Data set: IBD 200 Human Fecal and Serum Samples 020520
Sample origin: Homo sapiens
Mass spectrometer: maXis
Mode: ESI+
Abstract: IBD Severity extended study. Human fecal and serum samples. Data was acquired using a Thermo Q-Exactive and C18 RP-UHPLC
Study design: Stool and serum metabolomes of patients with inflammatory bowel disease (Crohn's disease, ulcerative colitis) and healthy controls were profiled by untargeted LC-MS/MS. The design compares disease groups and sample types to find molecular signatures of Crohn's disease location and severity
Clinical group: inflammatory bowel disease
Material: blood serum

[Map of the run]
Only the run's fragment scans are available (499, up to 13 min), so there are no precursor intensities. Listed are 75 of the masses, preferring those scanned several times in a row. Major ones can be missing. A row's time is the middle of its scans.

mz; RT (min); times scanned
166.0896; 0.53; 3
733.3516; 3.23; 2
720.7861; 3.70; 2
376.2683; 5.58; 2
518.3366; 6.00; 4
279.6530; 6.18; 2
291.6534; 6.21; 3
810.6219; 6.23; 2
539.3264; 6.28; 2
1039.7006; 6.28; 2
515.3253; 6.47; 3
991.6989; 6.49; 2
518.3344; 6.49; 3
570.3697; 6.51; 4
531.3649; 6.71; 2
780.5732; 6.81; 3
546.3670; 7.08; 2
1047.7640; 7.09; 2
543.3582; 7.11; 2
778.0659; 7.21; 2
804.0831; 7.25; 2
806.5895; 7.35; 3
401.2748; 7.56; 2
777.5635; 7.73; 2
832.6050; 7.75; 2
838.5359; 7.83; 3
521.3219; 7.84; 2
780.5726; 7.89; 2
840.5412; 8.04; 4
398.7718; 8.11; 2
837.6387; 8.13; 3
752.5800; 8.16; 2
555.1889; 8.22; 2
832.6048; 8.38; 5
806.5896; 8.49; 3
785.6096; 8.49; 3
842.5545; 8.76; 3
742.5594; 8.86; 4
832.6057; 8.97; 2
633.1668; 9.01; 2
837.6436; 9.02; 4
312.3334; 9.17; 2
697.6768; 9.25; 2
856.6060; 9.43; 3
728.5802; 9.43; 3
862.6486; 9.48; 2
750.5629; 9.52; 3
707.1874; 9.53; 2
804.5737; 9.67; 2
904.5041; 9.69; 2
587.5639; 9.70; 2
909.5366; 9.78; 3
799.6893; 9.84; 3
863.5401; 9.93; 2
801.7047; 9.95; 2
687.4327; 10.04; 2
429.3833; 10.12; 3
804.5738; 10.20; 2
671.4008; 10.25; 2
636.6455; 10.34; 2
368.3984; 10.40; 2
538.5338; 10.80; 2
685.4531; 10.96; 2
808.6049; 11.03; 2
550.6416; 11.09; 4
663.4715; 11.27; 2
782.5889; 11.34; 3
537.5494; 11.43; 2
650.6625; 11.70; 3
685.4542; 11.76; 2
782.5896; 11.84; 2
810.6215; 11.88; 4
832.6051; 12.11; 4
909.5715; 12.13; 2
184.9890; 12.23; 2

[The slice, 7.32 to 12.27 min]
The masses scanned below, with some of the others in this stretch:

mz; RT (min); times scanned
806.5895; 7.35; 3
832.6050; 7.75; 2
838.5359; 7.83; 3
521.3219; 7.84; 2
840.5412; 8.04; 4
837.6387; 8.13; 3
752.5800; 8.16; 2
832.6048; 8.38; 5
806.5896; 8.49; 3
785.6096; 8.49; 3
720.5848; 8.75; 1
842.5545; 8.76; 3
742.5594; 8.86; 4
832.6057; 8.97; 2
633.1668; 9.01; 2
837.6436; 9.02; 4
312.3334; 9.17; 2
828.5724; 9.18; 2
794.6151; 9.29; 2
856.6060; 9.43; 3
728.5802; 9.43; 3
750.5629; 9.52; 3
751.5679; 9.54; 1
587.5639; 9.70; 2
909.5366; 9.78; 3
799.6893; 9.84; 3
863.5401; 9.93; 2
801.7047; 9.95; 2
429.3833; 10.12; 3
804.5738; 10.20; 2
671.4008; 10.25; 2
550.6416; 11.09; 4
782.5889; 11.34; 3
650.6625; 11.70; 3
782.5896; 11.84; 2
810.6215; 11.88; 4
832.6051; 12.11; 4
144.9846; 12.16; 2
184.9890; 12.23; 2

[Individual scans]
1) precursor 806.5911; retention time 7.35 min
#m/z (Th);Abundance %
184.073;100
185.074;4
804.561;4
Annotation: Tentatively the lipid PS 37:0 (C43H84NO10P, [M+H]+).

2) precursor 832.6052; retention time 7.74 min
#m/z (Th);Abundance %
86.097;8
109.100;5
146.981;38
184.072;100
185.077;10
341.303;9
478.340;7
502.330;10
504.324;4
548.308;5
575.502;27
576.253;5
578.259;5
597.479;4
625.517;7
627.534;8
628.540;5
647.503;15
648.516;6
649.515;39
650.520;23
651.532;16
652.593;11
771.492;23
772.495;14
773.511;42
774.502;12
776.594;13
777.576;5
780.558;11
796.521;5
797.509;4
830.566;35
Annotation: Tentatively the lipid PS 39:1 (C45H86NO10P, [M+H]+). This scan alone may not settle the call.
Peaks: m/z 780.558 C44H79NO8P+; m/z 648.516 C39H70NO6+; m/z 628.540 C37H75NO4P+; m/z 625.517 C34H74O7P+; m/z 575.502 C37H67O4+; m/z 504.324 C22H51NO9P+; m/z 502.330 C26H49NO6P+; m/z 341.303 C21H41O3+; m/z 109.100 C8H13+; m/z 86.097 C5H12N+

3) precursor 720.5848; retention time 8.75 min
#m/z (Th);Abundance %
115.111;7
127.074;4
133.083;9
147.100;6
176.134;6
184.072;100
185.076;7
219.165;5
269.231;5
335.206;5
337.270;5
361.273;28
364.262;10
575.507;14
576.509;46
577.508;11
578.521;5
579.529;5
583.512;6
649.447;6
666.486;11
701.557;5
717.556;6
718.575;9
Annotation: Tentatively the lipid PC O-32:0 (C40H82NO7P, [M+H]+).
Peaks: m/z 583.512 C39H67O3+; m/z 576.509 C33H71NO4P+; m/z 575.507 C37H67O4+; m/z 361.273 C23H37O3+; m/z 337.270 C21H37O3+; m/z 147.100 C7H15O3+; m/z 127.074 C7H11O2+; m/z 115.111 C7H15O+

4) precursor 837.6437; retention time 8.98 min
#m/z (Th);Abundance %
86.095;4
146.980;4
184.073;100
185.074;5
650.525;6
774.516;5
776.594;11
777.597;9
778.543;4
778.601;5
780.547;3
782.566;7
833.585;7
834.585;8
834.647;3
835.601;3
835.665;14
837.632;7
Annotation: Best ion formula, uncertain: C48H90N2O7P+. This ion alone may not settle the call.
Peaks: m/z 777.597 C45H82N2O6P+; m/z 776.594 C46H83NO6P+; m/z 650.525 C39H73NO4P+; m/z 86.095 C5H12N+

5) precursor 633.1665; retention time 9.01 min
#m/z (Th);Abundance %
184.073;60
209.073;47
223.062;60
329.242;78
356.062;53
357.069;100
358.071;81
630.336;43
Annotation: Reads as siloxane background ion. This scan alone may not settle the call.

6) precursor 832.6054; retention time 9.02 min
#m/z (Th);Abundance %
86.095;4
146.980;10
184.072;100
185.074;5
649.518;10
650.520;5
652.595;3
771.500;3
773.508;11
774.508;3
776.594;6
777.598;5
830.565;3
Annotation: Best ion formula, uncertain: C45H87NO10P+. This scan alone may not settle the call.
Peaks: m/z 777.598 C43H86O9P+

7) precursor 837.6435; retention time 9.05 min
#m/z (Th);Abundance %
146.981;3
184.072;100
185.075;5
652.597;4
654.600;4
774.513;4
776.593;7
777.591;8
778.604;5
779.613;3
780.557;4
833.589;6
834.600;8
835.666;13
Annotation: Best ion formula, uncertain: C48H90N2O7P+. This ion alone may not settle the call.
Peaks: m/z 778.604 C46H85NO6P+; m/z 777.591 C45H82N2O6P+; m/z 776.593 C46H83NO6P+

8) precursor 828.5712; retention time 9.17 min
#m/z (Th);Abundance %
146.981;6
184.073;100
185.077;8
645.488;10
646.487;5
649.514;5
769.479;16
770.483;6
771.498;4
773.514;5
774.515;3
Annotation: Best ion formula, uncertain: C45H83NO10P+.

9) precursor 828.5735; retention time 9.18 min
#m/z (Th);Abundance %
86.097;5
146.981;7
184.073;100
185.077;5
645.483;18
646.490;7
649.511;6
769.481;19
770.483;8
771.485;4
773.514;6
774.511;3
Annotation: Best ion formula, uncertain: C45H83NO10P+.
Peaks: m/z 86.097 C5H12N+

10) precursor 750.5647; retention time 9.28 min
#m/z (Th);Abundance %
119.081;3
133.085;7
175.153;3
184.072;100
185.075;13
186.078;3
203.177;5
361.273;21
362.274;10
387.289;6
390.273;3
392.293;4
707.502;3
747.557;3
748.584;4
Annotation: Best ion formula, uncertain: C40H81NO9P+.
Peaks: m/z 387.289 C25H39O3+; m/z 361.273 C23H37O3+; m/z 203.177 C15H23+

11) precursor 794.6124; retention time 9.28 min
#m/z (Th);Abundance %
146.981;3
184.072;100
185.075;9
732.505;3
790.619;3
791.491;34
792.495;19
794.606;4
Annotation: Likely the lipid PC O-38:5 (C46H84NO7P, [M+H]+).

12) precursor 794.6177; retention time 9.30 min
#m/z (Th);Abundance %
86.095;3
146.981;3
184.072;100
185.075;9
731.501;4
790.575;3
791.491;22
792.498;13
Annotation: Ion C46H85NO7P+, likely [M+H]+ of C46H84NO7P; structure open. Likely class: Glycerophospholipids.

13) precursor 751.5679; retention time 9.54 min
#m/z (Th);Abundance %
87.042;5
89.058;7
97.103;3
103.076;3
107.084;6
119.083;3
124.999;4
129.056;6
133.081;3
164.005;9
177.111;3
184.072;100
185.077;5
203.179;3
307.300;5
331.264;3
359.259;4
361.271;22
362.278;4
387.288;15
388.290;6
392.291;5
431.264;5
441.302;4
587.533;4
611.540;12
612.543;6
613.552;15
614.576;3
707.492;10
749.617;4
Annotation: Best ion formula, uncertain: C43H80N2O6P+.
Peaks: m/z 431.264 C21H40N2O5P+; m/z 307.300 C21H39O+; m/z 107.084 C8H11+

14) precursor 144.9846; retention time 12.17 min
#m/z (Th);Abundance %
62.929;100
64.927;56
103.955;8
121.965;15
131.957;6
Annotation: Reads as inorganic or metal-containing ion.

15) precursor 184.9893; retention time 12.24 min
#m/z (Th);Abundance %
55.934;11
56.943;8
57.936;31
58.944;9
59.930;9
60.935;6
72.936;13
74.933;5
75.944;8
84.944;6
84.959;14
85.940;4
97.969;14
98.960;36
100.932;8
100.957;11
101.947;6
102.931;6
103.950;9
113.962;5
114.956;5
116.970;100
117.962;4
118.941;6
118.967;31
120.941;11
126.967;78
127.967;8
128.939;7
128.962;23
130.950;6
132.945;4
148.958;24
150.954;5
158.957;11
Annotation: Reads as inorganic or metal-containing ion.

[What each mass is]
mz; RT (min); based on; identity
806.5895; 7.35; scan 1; tentatively PS 37:0, C43H84NO10P [M+H]+
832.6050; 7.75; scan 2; tentatively PS 39:1, C45H86NO10P [M+H]+
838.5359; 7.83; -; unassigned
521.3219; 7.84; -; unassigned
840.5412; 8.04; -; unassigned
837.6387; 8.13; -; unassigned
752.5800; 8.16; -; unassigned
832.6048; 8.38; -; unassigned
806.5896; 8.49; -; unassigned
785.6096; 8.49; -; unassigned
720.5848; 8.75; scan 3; tentatively PC O-32:0, C40H82NO7P [M+H]+
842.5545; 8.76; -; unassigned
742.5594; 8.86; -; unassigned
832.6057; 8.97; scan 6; tentatively C45H87NO10P+
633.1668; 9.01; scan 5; probably a siloxane background ion
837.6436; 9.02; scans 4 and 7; tentatively C48H90N2O7P+
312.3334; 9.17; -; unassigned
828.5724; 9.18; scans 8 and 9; tentatively C45H83NO10P+
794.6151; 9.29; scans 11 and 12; likely PC O-38:5, C46H84NO7P [M+H]+
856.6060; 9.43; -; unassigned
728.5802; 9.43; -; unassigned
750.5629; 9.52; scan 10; tentatively C40H81NO9P+
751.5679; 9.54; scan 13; tentatively C43H80N2O6P+
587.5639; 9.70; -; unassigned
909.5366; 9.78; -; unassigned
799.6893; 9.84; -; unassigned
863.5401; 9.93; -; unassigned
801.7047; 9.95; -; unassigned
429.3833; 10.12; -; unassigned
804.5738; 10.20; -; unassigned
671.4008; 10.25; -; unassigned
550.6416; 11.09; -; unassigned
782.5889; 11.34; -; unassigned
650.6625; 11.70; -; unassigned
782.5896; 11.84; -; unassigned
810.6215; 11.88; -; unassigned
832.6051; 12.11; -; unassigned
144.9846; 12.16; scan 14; probably an inorganic or metal-containing ion
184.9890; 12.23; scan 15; probably an inorganic or metal-containing ion